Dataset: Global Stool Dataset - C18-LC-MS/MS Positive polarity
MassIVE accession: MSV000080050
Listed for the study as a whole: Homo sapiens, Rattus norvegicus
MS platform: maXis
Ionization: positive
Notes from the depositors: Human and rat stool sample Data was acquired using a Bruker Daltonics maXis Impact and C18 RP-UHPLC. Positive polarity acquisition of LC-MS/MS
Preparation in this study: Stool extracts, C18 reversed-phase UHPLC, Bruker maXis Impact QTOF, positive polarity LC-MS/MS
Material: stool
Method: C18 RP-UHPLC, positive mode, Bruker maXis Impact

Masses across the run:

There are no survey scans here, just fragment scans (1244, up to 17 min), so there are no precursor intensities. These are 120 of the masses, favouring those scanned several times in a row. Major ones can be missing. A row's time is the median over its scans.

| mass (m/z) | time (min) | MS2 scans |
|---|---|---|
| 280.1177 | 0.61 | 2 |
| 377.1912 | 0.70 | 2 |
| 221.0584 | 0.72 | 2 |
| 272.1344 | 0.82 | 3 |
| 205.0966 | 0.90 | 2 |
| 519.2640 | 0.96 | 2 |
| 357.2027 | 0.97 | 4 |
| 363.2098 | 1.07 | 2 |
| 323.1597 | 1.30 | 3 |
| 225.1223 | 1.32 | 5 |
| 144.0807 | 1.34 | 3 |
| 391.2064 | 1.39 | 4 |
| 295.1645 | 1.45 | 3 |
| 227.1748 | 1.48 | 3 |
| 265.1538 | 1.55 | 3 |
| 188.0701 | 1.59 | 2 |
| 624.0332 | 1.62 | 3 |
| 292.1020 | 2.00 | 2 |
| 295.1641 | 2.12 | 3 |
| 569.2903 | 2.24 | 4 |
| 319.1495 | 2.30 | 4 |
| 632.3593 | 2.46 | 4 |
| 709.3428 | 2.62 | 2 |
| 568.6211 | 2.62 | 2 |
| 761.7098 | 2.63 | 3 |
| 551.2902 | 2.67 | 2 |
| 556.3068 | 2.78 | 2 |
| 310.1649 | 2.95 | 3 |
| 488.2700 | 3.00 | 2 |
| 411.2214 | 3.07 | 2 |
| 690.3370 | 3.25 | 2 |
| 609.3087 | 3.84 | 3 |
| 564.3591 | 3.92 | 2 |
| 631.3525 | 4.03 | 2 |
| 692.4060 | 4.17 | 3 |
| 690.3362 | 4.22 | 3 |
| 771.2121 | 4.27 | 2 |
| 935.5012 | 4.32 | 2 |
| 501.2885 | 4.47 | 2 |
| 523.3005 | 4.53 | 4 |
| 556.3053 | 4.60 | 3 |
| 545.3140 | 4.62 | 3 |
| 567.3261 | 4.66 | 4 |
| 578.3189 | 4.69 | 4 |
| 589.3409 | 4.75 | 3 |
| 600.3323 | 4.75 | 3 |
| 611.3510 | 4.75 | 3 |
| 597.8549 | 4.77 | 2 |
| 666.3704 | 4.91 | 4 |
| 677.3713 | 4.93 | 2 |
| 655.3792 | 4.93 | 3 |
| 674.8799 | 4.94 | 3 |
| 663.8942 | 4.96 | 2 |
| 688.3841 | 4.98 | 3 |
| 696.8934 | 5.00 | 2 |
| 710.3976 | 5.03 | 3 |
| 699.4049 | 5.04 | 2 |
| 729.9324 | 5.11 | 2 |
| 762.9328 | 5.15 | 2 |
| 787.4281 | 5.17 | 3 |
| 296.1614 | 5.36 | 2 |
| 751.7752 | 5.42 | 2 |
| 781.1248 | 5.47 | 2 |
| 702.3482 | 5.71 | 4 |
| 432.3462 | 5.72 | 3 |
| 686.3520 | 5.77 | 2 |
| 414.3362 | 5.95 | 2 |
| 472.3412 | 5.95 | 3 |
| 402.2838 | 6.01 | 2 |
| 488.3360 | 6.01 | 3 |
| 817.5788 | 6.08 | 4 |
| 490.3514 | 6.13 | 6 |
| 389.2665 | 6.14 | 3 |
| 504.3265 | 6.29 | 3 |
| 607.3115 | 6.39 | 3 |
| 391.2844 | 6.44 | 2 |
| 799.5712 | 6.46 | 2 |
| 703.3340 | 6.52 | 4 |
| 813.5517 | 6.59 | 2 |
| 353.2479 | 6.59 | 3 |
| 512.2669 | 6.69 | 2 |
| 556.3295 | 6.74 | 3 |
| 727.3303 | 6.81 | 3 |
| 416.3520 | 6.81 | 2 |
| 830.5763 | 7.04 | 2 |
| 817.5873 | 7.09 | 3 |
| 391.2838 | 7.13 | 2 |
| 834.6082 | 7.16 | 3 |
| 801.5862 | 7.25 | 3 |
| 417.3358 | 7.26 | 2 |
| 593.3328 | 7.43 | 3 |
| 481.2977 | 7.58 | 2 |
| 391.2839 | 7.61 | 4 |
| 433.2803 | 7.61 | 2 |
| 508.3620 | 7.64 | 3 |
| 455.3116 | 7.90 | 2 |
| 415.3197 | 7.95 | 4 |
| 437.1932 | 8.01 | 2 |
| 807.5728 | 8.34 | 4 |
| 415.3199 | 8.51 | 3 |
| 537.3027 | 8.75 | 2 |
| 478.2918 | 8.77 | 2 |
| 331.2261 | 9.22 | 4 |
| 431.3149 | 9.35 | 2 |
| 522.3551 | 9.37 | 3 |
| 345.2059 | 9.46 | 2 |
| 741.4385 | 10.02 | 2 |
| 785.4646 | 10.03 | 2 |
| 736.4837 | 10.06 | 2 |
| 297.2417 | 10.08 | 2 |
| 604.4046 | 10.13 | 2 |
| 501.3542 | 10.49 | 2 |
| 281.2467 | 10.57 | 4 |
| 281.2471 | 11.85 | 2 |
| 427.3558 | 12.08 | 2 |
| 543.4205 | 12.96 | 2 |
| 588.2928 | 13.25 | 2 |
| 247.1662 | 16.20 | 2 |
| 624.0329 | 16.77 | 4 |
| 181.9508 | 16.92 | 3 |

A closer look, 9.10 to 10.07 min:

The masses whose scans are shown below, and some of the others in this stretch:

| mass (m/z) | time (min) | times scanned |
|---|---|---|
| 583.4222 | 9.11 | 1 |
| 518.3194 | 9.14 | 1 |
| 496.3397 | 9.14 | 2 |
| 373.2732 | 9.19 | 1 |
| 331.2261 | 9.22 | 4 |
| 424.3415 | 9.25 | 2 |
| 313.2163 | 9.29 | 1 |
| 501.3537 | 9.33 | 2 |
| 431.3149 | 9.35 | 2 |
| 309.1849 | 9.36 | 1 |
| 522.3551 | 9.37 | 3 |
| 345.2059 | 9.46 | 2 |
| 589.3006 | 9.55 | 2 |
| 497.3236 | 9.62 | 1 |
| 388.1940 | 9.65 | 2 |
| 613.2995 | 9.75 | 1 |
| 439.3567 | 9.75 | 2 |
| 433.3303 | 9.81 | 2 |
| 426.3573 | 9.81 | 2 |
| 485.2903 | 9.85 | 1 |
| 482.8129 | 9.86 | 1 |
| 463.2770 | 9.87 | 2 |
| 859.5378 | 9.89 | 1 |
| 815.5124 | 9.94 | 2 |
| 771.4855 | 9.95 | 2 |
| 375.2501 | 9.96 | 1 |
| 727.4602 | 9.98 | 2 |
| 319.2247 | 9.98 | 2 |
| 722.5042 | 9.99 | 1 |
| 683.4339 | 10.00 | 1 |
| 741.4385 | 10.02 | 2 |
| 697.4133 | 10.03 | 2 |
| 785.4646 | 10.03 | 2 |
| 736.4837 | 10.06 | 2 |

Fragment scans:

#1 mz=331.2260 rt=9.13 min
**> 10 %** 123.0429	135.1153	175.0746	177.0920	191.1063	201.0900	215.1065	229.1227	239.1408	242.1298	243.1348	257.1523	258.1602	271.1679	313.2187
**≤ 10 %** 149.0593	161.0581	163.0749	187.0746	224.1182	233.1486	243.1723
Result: Peaks explained: 257.1523 C17H21O2+, 215.1065 C14H15O2+, 191.1063 C12H15O2+. Composition C21H31O3+; not identified further.

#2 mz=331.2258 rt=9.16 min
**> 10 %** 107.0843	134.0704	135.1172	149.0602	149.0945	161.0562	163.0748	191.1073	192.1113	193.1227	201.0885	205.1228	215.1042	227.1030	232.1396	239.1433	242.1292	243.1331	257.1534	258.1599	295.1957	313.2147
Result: Fragments: 313.2147 C21H29O2+, 257.1534 C17H21O2+. Composition C21H31O3+; not identified further.

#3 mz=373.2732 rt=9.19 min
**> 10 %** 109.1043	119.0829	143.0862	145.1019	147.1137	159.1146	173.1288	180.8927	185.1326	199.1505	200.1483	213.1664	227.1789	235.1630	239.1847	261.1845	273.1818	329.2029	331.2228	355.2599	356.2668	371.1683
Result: Assigned ions: 355.2599 C24H35O2+, 261.1845 C17H25O2+, 227.1789 C17H23+, 185.1326 C14H17+, 145.1019 C11H13+, 143.0862 C11H11+. Composition C24H37O3+; not identified further. Some main peaks are unassigned, so the spectrum may be mixed.

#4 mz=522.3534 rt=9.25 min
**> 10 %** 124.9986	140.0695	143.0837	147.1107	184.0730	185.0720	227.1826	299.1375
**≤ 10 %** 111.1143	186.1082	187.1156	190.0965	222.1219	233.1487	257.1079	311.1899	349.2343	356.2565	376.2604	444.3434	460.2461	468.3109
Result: Assigned product ions: 376.2604 C19H39NO4P+, 184.0730 C5H15NO4P+, 140.0695 C7H10NO2+, 124.9986 C2H6O4P+. Best ion formula, uncertain: C26H53NO7P+.

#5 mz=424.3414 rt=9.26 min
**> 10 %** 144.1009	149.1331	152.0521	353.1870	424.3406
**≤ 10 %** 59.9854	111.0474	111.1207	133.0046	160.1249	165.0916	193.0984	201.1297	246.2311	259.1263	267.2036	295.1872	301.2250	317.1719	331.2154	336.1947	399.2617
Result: Assigned ions: 165.0916 C10H13O2+, 149.1331 C11H17+, 144.1009 C7H14NO2+. Best ion formula, uncertain: C25H46NO4+.

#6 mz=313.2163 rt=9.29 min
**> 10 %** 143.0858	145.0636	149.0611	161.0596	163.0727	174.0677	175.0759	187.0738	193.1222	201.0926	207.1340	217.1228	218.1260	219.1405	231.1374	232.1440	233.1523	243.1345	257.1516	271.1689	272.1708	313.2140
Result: Peaks explained: 271.1689 C18H23O2+, 257.1516 C17H21O2+, 233.1523 C15H21O2+, 231.1374 C15H19O2+, 217.1228 C14H17O2+, 193.1222 C12H17O2+. Composition C21H29O2+; not identified further.
Candidates for C21H30O3 [M+H-H2O]+, with the chance of each:
  11-Hydroxy-THC, CCCCCc1cc(O)c2c(c1)OC(C)(C)C1CCC(CO)=CC21 (0.30)
  7-Hydroxycannabidiol, C=C(C)C1CCC(CO)=CC1c1c(O)cc(CCCCC)cc1O (0.14)
  Cannabielsoin, C=C(C)C1CCC(C)(O)C2Oc3cc(CCCCC)cc(O)c3C12 (0.12)
  6beta-hydroxycannabidiol, C=C(C)C1CC(O)C(C)=CC1c1c(O)cc(CCCCC)cc1O (0.09)
  CCCCCc1cc(O)c2c(c1)OC(C)(CC(O)C=C(C)C)C=C2 (0.06)
  something else (0.29)

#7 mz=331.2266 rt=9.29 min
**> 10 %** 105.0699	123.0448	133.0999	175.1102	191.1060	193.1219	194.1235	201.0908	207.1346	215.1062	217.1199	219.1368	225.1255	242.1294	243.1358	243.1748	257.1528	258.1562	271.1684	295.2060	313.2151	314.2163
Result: Assigned ions: 313.2151 C21H29O2+, 201.0908 C13H13O2+, 193.1219 C12H17O2+. Composition C21H31O3+; not identified further.

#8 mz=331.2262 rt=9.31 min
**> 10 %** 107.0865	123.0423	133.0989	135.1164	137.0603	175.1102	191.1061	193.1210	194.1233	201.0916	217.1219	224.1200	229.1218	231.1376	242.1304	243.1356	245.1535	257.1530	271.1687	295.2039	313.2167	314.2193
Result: Composition C21H31O3+; not identified further.

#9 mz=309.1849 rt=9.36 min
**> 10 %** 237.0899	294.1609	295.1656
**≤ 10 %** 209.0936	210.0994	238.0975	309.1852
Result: Best ion formula, uncertain: C21H25O2+. This scan alone may not settle the call.

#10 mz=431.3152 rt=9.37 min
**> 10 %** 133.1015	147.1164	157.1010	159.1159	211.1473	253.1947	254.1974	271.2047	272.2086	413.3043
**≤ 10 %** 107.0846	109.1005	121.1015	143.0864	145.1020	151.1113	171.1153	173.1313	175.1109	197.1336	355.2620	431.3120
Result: Assigned product ions: 271.2047 C19H27O+, 253.1947 C19H25+, 157.1010 C12H13+, 147.1164 C11H15+. Level 3: related to the [M+H]+ ion of diosgenin, CC1CCC2(OC1)OC1CC3C4CC=C5CC(O)CCC5(C)C4CCC3(C)C1C2C, with +O (+15.9949 Da). Ion C27H43O4+, neutral C27H42O4. Reads as an extra oxygen (hydroxylated or oxidized form). Treat the relationship as a lead only.

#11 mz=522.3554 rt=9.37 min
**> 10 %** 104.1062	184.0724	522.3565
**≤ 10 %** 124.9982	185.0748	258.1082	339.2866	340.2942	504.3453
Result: Fragments: 339.2866 C21H39O3+, 184.0724 C5H15NO4P+, 104.1062 C5H14NO+. [M+H]+ of LPC 18:1, C26H52NO7P (rule-based lipid annotation). Double-bond position and branching are not determined.

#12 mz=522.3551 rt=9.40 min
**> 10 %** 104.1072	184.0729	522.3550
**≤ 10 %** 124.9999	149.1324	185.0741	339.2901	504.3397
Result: Assigned product ions: 504.3397 C26H51NO6P+, 184.0729 C5H15NO4P+, 124.9999 C2H6O4P+, 104.1072 C5H14NO+. Lipid: LPC 18:1 (C26H52NO7P, [M+H]+). Double-bond position and branching are not determined.

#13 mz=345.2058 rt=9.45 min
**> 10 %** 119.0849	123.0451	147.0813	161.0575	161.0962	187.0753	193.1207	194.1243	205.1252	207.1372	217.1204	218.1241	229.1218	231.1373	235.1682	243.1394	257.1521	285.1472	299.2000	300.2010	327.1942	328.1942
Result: Assigned ions: 327.1942 C21H27O3+, 299.2000 C20H27O2+, 193.1207 C12H17O2+, 187.0753 C12H11O2+. [M+H]+ of C21H28O4. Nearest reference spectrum 11-Nor-9-carboxy-.DELTA.9-THC, CCCCCc1cc(O)c2c(c1)OC(C)(C)C1CCC(C(=O)O)=CC21; the fit is partial, so an isomer is as likely. Compound class: Organoheterocyclic compounds / Benzopyrans.

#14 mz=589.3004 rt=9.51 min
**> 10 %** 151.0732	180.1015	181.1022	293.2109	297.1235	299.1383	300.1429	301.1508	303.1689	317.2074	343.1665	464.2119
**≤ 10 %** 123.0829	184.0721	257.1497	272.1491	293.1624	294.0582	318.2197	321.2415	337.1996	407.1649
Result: Best ion formula, uncertain: C33H41N4O6+. This scan alone may not settle the call.
Candidates for C33H40N4O6 [M+H]+, with the chance of each:
  CCC1=C(C)C(=Cc2[nH]c(Cc3[nH]c(C=C4NC(=O)C(C)=C4CC)c(C)c3CCC(=O)O)c(CCC(=O)O)c2C)NC1=O (0.25)
  CCC1=C(C)C(Cc2[nH]c(Cc3[nH]c(CC4=NC(=O)C(C)=C4CC)c(C)c3CCC(=O)O)c(CCC(=O)O)c2C)=NC1=O (0.03)
  CCC1=C(C)C(=O)NC1=Cc1[nH]c(Cc2[nH]c(CC3=NC(=O)C(C)=C3CC)c(CCC(=O)O)c2C)c(C)c1CCC(=O)O (0.03)
  something else (0.69)

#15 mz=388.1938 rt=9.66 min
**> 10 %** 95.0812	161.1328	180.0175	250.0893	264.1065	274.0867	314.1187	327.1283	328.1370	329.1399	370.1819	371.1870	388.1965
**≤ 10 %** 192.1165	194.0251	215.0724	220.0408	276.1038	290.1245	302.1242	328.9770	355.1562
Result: Peaks explained: 370.1819 C22H28NO2S+, 328.1370 C19H22NO2S+, 274.0867 C15H16NO2S+, 250.0893 C13H16NO2S+. Best ion formula, uncertain: C22H30NO3S+.

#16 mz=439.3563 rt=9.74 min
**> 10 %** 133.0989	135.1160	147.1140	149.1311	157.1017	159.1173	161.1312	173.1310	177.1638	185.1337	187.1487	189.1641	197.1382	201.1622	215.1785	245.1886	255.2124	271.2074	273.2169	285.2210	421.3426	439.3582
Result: Fragments: 245.1886 C17H25O+, 173.1310 C13H17+, 161.1312 C12H17+. Composition C30H47O2+; not identified further.

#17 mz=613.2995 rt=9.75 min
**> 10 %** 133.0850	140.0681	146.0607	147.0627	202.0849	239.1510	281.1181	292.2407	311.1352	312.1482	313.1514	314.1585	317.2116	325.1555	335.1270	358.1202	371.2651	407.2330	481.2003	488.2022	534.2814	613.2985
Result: Best ion formula, uncertain: C33H42N4NaO6+. This scan alone may not settle the call.

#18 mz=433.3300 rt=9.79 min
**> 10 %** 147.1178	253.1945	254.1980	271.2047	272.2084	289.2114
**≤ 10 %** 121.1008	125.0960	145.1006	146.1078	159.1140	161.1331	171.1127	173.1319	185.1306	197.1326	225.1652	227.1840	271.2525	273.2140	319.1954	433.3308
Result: Tentatively Gitogenin, CC1CCC2(OC1)OC1CC3C4CCC5CC(O)C(O)CC5(C)C4CCC3(C)C1C2C or a related isomer (C27H44O4, [M+H]+).

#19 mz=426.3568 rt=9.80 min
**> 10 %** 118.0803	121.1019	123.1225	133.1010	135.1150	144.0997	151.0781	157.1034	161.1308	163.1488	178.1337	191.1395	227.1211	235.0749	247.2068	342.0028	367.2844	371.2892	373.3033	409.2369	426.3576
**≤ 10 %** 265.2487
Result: Assigned product ions: 367.2844 C22H39O4+, 161.1308 C12H17+, 133.1010 C10H13+, 121.1019 C9H13+. Best ion formula, uncertain: C25H48NO4+.

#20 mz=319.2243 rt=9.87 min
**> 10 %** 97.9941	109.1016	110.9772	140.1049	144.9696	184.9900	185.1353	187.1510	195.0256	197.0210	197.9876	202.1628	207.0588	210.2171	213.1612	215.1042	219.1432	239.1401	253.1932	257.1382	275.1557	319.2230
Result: Composition C18H32NaO3+; not identified further. This ion alone may not settle the call. Some main peaks are unassigned, so the spectrum may be mixed.

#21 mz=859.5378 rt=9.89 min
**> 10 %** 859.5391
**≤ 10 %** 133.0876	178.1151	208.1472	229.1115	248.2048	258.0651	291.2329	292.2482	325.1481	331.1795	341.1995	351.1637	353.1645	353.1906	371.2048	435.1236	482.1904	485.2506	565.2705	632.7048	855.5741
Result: Best ion formula, uncertain: C43H80NaO15+. This ion alone may not settle the call.

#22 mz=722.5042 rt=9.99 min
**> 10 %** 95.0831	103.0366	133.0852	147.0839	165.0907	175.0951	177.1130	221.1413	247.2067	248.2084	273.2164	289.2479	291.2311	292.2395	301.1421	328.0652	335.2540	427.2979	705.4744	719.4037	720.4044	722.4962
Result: Assigned ions: 705.4744 C37H69O12+, 301.1421 C18H21O4+, 291.2311 C19H31O2+, 175.0951 C8H15O4+, 165.0907 C10H13O2+, 133.0852 C6H13O3+. Best ion formula, uncertain: C37H72NO12+.

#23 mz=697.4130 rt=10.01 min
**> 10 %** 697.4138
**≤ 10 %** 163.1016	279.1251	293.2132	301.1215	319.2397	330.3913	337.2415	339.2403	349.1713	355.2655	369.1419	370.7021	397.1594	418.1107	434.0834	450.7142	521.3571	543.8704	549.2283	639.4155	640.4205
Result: Composition C35H62NaO12+; not identified further. This ion alone may not settle the call.

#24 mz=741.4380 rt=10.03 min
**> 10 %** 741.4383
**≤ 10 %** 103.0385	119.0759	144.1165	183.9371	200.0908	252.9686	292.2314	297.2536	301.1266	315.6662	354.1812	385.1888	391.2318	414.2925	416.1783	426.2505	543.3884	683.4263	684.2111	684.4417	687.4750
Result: Best ion formula, uncertain: C37H66NaO13+. This ion alone may not settle the call.

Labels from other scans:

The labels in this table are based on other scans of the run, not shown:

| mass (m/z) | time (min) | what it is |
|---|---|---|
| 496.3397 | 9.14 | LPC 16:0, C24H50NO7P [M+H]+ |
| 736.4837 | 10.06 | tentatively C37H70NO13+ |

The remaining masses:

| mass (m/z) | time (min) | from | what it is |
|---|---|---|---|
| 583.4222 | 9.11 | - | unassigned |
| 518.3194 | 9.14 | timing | probably [M+Na]+ of the molecule that gives 496.3397 (LPC 16:0) |
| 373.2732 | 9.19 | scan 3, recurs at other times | probably C24H37O3+ (the spectrum may be mixed) (perhaps background, or a peak's tail) |
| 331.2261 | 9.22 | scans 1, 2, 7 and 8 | C21H31O3+ |
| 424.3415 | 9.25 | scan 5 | tentatively C25H46NO4+ |
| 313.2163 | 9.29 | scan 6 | C21H29O2+ |
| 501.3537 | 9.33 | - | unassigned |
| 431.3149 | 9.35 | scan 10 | probably C27H42O4 [M+H]+ |
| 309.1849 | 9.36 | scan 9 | tentatively C21H25O2+ |
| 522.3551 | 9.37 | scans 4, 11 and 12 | LPC 18:1, C26H52NO7P [M+H]+ |
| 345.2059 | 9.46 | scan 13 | tentatively 11-Nor-9-carboxy-.DELTA.9-THC or an isomer, C21H28O4 [M+H]+ |
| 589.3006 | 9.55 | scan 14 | tentatively C33H41N4O6+ |
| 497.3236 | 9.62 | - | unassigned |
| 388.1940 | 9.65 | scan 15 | tentatively C22H30NO3S+ |
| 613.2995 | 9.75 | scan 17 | tentatively C33H42N4NaO6+ |
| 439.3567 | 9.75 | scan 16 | C30H47O2+ |
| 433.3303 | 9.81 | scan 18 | tentatively Gitogenin or an isomer, C27H44O4 [M+H]+ |
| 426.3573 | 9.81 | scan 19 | tentatively C25H48NO4+ |
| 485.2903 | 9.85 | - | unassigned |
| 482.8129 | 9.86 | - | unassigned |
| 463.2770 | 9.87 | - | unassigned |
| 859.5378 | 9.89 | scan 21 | tentatively C43H80NaO15+, in a PEG-type series, so probably a contaminant |
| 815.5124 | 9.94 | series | likely an ethoxylated polymer, one of a series 44.026 Da apart in neutral mass |
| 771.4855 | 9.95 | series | likely an ethoxylated polymer, one of a series 44.026 Da apart in neutral mass |
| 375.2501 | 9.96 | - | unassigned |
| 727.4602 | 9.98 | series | likely an ethoxylated polymer, one of a series 44.026 Da apart in neutral mass |
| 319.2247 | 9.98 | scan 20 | probably C18H32NaO3+ (the spectrum may be mixed) |
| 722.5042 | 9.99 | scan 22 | tentatively C37H72NO12+ |
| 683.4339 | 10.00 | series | likely an ethoxylated polymer, one of a series 44.026 Da apart in neutral mass |
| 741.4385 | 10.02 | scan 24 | tentatively C37H66NaO13+ |
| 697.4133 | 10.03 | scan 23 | probably C35H62NaO12+ |
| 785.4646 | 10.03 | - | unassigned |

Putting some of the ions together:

- At 9.14 min, 2 masses probably come from one molecule, LPC 16:0 (C24H50NO7P): 496.3397 [M+H]+ and 518.3194 [M+Na]+.